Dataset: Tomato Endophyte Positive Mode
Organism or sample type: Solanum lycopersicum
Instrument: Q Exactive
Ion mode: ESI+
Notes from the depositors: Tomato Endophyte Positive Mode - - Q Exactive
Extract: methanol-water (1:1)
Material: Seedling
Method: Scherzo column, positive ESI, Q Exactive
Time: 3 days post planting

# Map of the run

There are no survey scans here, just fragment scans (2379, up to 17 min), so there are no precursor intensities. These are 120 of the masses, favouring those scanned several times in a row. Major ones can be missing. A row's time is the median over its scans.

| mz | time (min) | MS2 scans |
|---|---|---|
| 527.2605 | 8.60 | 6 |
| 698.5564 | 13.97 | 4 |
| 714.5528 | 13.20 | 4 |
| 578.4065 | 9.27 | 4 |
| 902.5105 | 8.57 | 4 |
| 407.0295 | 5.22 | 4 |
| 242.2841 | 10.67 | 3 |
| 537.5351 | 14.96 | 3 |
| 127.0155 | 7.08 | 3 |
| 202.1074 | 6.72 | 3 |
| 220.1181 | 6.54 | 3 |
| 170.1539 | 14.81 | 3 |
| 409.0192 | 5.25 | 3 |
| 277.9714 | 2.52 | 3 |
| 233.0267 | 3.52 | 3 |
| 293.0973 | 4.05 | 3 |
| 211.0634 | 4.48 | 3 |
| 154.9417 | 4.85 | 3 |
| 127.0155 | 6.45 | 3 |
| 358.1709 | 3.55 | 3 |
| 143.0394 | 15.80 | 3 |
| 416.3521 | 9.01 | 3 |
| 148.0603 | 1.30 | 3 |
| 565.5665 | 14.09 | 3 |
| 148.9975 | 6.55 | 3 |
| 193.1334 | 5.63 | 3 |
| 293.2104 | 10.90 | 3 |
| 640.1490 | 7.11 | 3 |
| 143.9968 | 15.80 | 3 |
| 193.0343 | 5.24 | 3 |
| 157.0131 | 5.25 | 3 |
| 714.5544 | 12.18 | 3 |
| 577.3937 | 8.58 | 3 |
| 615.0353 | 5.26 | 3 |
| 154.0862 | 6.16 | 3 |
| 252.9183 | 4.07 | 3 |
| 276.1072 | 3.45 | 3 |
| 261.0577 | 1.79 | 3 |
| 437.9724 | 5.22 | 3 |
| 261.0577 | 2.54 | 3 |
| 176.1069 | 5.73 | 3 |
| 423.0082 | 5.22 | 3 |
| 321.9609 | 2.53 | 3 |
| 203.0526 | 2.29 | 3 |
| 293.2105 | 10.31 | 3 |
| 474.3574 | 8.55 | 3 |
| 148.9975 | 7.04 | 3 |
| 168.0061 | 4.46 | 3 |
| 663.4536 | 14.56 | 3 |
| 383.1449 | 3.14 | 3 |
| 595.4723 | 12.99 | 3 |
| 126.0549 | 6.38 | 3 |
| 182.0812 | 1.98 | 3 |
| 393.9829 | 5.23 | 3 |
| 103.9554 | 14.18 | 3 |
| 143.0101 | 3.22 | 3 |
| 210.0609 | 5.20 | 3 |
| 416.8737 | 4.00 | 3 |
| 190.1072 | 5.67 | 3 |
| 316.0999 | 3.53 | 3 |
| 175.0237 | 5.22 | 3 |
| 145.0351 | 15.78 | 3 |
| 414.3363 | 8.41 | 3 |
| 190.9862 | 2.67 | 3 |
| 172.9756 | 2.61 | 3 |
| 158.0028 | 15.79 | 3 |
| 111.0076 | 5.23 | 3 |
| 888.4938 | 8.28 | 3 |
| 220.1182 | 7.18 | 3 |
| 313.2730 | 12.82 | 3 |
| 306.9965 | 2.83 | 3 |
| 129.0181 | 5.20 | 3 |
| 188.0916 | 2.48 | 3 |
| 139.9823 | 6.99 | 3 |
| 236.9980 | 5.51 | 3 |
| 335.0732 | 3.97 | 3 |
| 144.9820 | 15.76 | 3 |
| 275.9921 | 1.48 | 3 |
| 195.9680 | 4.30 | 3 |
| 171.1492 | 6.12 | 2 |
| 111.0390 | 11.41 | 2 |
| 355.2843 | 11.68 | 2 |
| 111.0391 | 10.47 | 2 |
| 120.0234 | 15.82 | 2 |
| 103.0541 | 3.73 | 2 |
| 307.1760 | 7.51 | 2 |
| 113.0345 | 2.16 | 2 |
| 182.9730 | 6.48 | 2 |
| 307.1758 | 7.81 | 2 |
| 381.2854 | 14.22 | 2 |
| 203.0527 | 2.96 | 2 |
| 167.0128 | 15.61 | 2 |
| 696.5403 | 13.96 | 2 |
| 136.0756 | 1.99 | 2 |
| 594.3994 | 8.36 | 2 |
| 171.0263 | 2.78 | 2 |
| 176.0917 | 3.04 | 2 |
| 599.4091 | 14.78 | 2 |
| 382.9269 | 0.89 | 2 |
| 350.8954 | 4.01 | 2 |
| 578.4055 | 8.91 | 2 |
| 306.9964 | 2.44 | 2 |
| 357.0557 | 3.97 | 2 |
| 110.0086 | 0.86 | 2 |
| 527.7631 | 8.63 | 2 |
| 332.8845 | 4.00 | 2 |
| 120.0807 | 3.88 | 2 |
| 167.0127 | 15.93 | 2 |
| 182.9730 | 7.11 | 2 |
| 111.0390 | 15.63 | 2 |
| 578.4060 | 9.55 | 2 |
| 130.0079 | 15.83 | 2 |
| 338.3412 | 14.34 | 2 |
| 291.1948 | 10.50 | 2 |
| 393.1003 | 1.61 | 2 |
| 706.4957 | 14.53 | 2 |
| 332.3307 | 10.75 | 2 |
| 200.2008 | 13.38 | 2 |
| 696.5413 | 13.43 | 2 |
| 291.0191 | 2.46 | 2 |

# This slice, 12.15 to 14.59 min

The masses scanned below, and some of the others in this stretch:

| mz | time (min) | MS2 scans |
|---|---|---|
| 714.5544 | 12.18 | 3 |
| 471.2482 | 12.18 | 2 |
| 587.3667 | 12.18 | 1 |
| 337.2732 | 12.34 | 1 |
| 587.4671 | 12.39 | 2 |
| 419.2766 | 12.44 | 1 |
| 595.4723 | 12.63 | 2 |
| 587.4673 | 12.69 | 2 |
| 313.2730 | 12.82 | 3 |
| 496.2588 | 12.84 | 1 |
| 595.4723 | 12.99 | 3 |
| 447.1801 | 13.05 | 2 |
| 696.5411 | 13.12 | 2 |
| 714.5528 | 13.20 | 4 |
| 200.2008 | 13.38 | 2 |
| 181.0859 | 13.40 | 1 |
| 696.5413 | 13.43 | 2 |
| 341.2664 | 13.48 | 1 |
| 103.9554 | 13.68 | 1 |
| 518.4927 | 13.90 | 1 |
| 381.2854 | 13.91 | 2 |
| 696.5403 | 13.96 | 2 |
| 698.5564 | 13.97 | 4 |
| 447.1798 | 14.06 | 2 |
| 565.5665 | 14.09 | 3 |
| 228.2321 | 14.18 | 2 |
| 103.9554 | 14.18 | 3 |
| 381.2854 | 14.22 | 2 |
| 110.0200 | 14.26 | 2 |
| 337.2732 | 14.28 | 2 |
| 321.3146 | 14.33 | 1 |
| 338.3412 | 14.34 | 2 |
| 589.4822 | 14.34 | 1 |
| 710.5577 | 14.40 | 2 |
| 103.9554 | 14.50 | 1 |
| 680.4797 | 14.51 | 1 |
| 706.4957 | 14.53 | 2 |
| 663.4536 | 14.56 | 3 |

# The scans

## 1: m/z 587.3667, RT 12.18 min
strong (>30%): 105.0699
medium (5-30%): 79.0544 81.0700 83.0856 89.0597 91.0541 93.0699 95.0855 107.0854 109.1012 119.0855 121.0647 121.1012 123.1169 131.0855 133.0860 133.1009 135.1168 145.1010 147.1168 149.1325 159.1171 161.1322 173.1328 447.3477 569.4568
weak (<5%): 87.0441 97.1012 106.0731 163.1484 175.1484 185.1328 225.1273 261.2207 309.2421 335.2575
Small ions: 173.1328 C13H17+, 161.1322 C12H17+, 159.1171 C12H15+, 149.1325 C11H17+, 147.1168 C11H15+, 145.1010 C11H13+, 135.1168 C10H15+, 133.1009 C10H13+, 133.0860 C6H13O3+, 131.0855 C10H11+, 123.1169 C9H15+, 121.1012 C9H13+, 121.0647 C8H9O+, 119.0855 C9H11+, 109.1012 C8H13+, 107.0854 C8H11+, 105.0699 C8H9+, 95.0855 C7H11+, 93.0699 C7H9+, 91.0541 C7H7+, 89.0597 C4H9O2+, 83.0856 C6H11+, 81.0700 C6H9+, 79.0544 C6H7+.

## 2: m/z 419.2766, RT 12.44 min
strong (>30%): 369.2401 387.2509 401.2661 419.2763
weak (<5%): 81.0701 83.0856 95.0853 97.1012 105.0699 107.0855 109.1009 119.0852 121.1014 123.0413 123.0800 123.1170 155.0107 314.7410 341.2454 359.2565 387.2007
C23H40NaO5+; most likely C23H40O5 as [M+Na]+. No structure assigned. Estimated probability 0.98.
Fragment ions:
  419.2763 = precursor
  401.2661 = C23H38NaO4+ (loss of H2O)
  387.2509 = C22H36NaO4+ (loss of CH4O)
  341.2454 = C21H34NaO2+ (loss of C2H6O3)
  123.0800 = C8H11O+

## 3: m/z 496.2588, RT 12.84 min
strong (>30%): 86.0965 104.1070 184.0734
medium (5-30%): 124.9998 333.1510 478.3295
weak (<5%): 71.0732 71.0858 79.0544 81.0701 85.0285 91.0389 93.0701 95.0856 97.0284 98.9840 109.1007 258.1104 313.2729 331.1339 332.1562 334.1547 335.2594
Small ions: 104.1070 C5H14NO+, 86.0965 C5H12N+.

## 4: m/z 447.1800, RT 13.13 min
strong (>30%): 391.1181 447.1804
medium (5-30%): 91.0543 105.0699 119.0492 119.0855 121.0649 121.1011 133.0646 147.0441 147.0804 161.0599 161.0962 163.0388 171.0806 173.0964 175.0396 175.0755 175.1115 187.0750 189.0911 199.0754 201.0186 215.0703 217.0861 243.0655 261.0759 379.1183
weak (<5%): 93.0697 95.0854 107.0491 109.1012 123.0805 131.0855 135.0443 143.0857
C27H27O6+; most likely C27H26O6 as [M+H]+. No structure assigned. Estimated probability 0.89.
Fragment ions:
  447.1804 = precursor
  391.1181 = C23H19O6+ (loss of C4H8)
  379.1183 = C22H19O6+ (loss of C5H8)
  261.0759 = C14H13O5+ (loss of C13H14O)
  243.0655 = C14H11O4+
  217.0861 = C13H13O3+
  215.0703 = C13H11O3+
  199.0754 = C13H11O2+
  189.0911 = C12H13O2+
  187.0750 = C12H11O2+
  175.1115 = C12H15O+
  175.0755 = C11H11O2+
  175.0396 = C10H7O3+
  173.0964 = C12H13O+
  171.0806 = C12H11O+
  163.0388 = C9H7O3+
  161.0962 = C11H13O+
  161.0599 = C10H9O2+
  147.0804 = C10H11O+
  147.0441 = C9H7O2+
  143.0857 = C11H11+
  135.0443 = C8H7O2+
  133.0646 = C9H9O+
  131.0855 = C10H11+
  123.0805 = C8H11O+
  121.1011 = C9H13+
  121.0649 = C8H9O+
  119.0855 = C9H11+
  119.0492 = C8H7O+
  109.1012 = C8H13+
  107.0491 = C7H7O+
  105.0699 = C8H9+
  95.0854 = C7H11+
  93.0697 = C7H9+
  91.0543 = C7H7+
Ranked candidates for C27H26O6 [M+H]+:
  Aspulvinone B1, CC(C)=CCc1cc(C=C2OC(=O)C(c3cc4c(cc3O)OC(C)(C)C=C4)=C2O)ccc1O, p=0.26
  CC1(C)C=Cc2cc(C3=C(O)C(=Cc4ccc5c(c4)CCC(C)(C)O5)OC3=O)c(O)cc2O1 (in silico), p=0.06
  something else, p=0.68

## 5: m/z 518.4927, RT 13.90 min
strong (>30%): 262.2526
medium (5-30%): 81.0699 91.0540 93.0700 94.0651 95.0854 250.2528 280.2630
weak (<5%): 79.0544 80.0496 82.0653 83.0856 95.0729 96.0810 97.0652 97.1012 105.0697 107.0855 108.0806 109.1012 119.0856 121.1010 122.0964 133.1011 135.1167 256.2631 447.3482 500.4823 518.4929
C34H64NO2+; most likely C34H65NO3 as [M+H-H2O]+. No structure assigned. Estimated probability 0.94.
Fragment ions:
  518.4929 = precursor
  280.2630 = C18H34NO+
  262.2526 = C18H32N+
  250.2528 = C17H32N+
  95.0854 = C7H11+
  94.0651 = C6H8N+
  93.0700 = C7H9+
  91.0540 = C7H7+
  81.0699 = C6H9+
  79.0544 = C6H7+

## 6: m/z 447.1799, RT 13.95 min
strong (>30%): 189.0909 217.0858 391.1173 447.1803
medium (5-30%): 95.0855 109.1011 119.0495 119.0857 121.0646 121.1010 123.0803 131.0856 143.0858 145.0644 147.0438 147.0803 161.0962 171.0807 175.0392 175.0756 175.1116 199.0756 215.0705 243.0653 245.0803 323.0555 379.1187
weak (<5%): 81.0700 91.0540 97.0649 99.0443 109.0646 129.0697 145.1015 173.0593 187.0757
C27H27O6+; most likely C27H26O6 as [M+H]+. No structure assigned. Estimated probability 0.91.
Fragment ions:
  447.1803 = precursor
  391.1173 = C23H19O6+ (loss of C4H8)
  379.1187 = C22H19O6+ (loss of C5H8)
  323.0555 = C18H11O6+ (loss of C9H16)
  245.0803 = C14H13O4+
  243.0653 = C14H11O4+
  217.0858 = C13H13O3+
  215.0705 = C13H11O3+
  199.0756 = C13H11O2+
  189.0909 = C12H13O2+
  187.0757 = C12H11O2+
  175.1116 = C12H15O+
  175.0756 = C11H11O2+
  175.0392 = C10H7O3+
  173.0593 = C11H9O2+
  171.0807 = C12H11O+
  161.0962 = C11H13O+
  147.0803 = C10H11O+
  147.0438 = C9H7O2+
  145.1015 = C11H13+
  145.0644 = C10H9O+
  143.0858 = C11H11+
  131.0856 = C10H11+
  129.0697 = C10H9+
  123.0803 = C8H11O+
  121.1010 = C9H13+
  121.0646 = C8H9O+
  119.0857 = C9H11+
  119.0495 = C8H7O+
  109.1011 = C8H13+
  109.0646 = C7H9O+
  99.0443 = C5H7O2+
  97.0649 = C6H9O+
  95.0855 = C7H11+
  91.0540 = C7H7+
  81.0700 = C6H9+
Ranked candidates for C27H26O6 [M+H]+:
  Aspulvinone B1, CC(C)=CCc1cc(C=C2OC(=O)C(c3cc4c(cc3O)OC(C)(C)C=C4)=C2O)ccc1O, p=0.26
  CC1(C)C=Cc2cc(C3=C(O)C(=Cc4ccc5c(c4)CCC(C)(C)O5)OC3=O)c(O)cc2O1 (in silico), p=0.06
  something else, p=0.68

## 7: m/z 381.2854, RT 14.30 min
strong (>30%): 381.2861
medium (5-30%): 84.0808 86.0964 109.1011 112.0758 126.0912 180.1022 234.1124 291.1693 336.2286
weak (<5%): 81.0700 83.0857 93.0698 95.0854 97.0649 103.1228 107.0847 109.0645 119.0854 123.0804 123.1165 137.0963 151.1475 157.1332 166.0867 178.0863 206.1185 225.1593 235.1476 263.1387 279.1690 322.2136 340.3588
Best ion formula, uncertain: C20H37N4O3+. This scan alone may not settle the call. Estimated probability 0.75.
Fragment ions:
  381.2861 = precursor
  336.2286 = C18H30N3O3+ (loss of C2H7N)
  322.2136 = C17H28N3O3+ (loss of C3H9N)
  279.1690 = C15H23N2O3+ (loss of C5H14N2)
  225.1593 = C12H21N2O2+ (loss of C8H16N2O)
  206.1185 = C12H16NO2+ (loss of C8H21N3O)
  180.1022 = C10H14NO2+
  178.0863 = C10H12NO2+
  166.0867 = C9H12NO2+
  157.1332 = C8H17N2O+
  151.1475 = C11H19+
  137.0963 = C9H13O+
  126.0912 = C7H12NO+
  123.1165 = C9H15+
  123.0804 = C8H11O+
  119.0854 = C9H11+
  112.0758 = C6H10NO+
  109.1011 = C8H13+
  109.0645 = C7H9O+
  107.0847 = C8H11+
  103.1228 = C5H15N2+
  97.0649 = C6H9O+
  95.0854 = C7H11+
  93.0698 = C7H9+
  86.0964 = C5H12N+
  84.0808 = C5H10N+
  83.0857 = C6H11+
  81.0700 = C6H9+

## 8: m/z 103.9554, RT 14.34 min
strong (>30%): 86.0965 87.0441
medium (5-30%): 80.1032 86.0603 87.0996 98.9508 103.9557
No confident match or formula.

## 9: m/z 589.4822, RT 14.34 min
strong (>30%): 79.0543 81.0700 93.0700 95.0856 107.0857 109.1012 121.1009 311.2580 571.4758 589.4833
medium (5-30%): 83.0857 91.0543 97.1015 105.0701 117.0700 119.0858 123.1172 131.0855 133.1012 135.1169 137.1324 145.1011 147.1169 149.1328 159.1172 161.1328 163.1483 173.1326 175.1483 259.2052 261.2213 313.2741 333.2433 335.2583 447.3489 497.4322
Ion formula C37H65O5+; adduct and structure open. Estimated probability 0.95.
Fragment ions:
  589.4833 = precursor
  447.3489 = C28H47O4+ (loss of C9H18O)
  335.2583 = C21H35O3+
  333.2433 = C21H33O3+
  313.2741 = C19H37O3+
  311.2580 = C19H35O3+
  261.2213 = C18H29O+
  259.2052 = C18H27O+
  175.1483 = C13H19+
  173.1326 = C13H17+
  163.1483 = C12H19+
  161.1328 = C12H17+
  159.1172 = C12H15+
  149.1328 = C11H17+
  147.1169 = C11H15+
  145.1011 = C11H13+
  137.1324 = C10H17+
  135.1169 = C10H15+
  133.1012 = C10H13+
  131.0855 = C10H11+
  123.1172 = C9H15+
  121.1009 = C9H13+
  119.0858 = C9H11+
  117.0700 = C9H9+
  109.1012 = C8H13+
  107.0857 = C8H11+
  105.0701 = C8H9+
  97.1015 = C7H13+
  95.0856 = C7H11+
  93.0700 = C7H9+
  91.0543 = C7H7+
  83.0857 = C6H11+
  81.0700 = C6H9+
  79.0543 = C6H7+

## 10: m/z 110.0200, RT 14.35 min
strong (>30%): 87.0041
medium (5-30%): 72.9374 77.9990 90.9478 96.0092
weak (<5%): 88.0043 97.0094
Reads as inorganic or metal-containing ion. Estimated probability 0.92.

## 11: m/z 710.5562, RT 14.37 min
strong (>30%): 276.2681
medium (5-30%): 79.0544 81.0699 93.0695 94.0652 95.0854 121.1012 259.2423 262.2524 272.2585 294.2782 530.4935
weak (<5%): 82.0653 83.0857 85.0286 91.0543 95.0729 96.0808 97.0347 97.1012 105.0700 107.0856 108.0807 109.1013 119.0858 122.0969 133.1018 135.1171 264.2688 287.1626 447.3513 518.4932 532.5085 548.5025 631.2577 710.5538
Ion formula C41H76NO8+; adduct and structure open. Estimated probability 0.95.
Fragment ions:
  710.5538 = precursor
  548.5025 = C35H66NO3+ (loss of C6H10O5)
  532.5085 = C35H66NO2+ (loss of C6H10O6)
  530.4935 = C35H64NO2+ (loss of C6H12O6)
  294.2782 = C19H36NO+
  276.2681 = C19H34N+
  272.2585 = C16H34NO2+
  262.2524 = C18H32N+
  259.2423 = C19H31+
  135.1171 = C10H15+
  121.1012 = C9H13+
  119.0858 = C9H11+
  109.1013 = C8H13+
  107.0856 = C8H11+
  105.0700 = C8H9+
  96.0808 = C6H10N+
  95.0854 = C7H11+
  94.0652 = C6H8N+
  93.0695 = C7H9+
  82.0653 = C5H8N+
  81.0699 = C6H9+
  79.0544 = C6H7+

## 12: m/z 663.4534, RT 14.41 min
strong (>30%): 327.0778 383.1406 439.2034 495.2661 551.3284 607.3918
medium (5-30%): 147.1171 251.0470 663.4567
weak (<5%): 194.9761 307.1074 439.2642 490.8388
Neutral losses: C4H8 to 607.3918. Candidate ion formulas, none certain: C42H64O4P+ 0.56. The first would be C42H63O4P as [M+H]+. Assuming C42H64O4P+: assigned product ions: 607.3918 C38H56O4P+, 551.3284 C34H48O4P+, 495.2661 C30H40O4P+, 439.2034 C26H32O4P+, 383.1406 C22H24O4P+, 327.0778 C18H16O4P+, 251.0470 C12H12O4P+, 147.1171 C11H15+.

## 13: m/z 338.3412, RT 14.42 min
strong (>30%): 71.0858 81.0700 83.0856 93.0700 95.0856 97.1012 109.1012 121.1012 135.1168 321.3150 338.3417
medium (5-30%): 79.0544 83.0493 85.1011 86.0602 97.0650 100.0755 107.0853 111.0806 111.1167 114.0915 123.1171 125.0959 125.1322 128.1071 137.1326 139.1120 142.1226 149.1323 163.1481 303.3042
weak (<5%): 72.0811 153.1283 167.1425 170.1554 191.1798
C22H44NO+; most likely C22H43NO as [M+H]+. No structure assigned. Estimated probability 0.97. Class: Fatty Acyls.
Fragment ions:
  338.3417 = precursor
  321.3150 = C22H41O+ (loss of NH3)
  303.3042 = C22H39+ (loss of H2O + NH3)
  167.1425 = C11H19O+ (loss of C11H25N)
  163.1481 = C12H19+
  153.1283 = C10H17O+ (loss of C12H27N)
  149.1323 = C11H17+
  142.1226 = C8H16NO+ (loss of C14H28)
  139.1120 = C9H15O+ (loss of C13H29N)
  137.1326 = C10H17+
  135.1168 = C10H15+
  128.1071 = C7H14NO+
  125.1322 = C9H17+
  125.0959 = C8H13O+
  123.1171 = C9H15+
  121.1012 = C9H13+
  114.0915 = C6H12NO+
  111.1167 = C8H15+
  111.0806 = C7H11O+
  109.1012 = C8H13+
  107.0853 = C8H11+
  100.0755 = C5H10NO+
  97.1012 = C7H13+
  97.0650 = C6H9O+
  95.0856 = C7H11+
  93.0700 = C7H9+
  86.0602 = C4H8NO+
  85.1011 = C6H13+
  83.0856 = C6H11+
  83.0493 = C5H7O+
  81.0700 = C6H9+
  79.0544 = C6H7+
  72.0811 = C4H10N+
  71.0858 = C5H11+

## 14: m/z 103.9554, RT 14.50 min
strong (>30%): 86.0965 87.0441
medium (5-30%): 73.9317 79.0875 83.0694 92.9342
Not annotated.

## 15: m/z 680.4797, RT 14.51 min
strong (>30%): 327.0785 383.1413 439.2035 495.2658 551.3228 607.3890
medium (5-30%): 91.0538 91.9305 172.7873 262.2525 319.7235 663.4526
Ion formula C42H67NO4P+; adduct and structure open. Estimated probability 0.94. Class: Organic phosphoric acids and derivatives.
Fragment ions:
  663.4526 = C42H64O4P+ (loss of NH3)
  607.3890 = C38H56O4P+ (loss of C4H11N)
  495.2658 = C30H40O4P+ (loss of C12H27N)
  439.2035 = C26H32O4P+
  383.1413 = C22H24O4P+
  327.0785 = C18H16O4P+
  262.2525 = C18H32N+
  91.0538 = C7H7+

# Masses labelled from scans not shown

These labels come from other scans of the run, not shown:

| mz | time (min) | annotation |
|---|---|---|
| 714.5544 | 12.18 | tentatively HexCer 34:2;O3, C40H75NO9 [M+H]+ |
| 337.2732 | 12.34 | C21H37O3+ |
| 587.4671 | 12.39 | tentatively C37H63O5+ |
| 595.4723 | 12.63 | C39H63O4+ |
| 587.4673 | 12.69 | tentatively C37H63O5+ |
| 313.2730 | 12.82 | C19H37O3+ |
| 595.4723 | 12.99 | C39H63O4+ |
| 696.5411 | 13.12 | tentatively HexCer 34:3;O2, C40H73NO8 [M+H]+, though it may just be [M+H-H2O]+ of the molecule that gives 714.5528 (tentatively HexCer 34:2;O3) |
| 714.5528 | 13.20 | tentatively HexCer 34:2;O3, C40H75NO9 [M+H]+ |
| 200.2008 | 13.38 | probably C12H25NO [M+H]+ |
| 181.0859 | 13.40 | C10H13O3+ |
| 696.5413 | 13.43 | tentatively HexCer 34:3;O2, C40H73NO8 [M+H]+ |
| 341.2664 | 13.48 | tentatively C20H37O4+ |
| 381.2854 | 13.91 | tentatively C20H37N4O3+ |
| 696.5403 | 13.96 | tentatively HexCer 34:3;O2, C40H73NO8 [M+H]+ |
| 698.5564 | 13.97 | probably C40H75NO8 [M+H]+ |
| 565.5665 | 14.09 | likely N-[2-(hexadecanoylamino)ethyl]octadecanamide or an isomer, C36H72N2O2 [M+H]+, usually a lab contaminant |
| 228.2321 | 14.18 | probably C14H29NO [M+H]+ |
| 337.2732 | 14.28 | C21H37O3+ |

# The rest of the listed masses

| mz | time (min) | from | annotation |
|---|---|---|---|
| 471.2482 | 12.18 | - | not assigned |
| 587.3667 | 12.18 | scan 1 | not assigned |
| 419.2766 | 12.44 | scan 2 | probably C23H40O5 [M+Na]+ |
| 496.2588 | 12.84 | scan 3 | not assigned |
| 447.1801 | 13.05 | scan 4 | probably C27H26O6 [M+H]+ |
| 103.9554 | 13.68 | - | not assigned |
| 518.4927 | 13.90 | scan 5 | probably C34H65NO3 [M+H-H2O]+ |
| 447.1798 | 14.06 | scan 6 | probably C27H26O6 [M+H]+ |
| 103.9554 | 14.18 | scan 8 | not assigned |
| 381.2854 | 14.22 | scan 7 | tentatively C20H37N4O3+ |
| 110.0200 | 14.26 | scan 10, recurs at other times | probably an inorganic or metal-containing ion (perhaps background, or a peak's tail) |
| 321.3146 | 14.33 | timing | probably [M+H-NH3]+ of the molecule that gives 338.3412 (C22H43NO) |
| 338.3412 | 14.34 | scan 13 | probably C22H43NO [M+H]+ |
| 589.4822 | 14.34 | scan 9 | C37H65O5+ |
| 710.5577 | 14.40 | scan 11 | C41H76NO8+ |
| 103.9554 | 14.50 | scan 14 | not assigned |
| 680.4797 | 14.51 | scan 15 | C42H67NO4P+ |
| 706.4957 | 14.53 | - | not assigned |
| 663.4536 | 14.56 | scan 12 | not assigned |

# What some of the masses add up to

- At 14.34 min, 2 masses probably come from one molecule, C22H43NO: 338.3412 [M+H]+ and 321.3146 [M+H-NH3]+.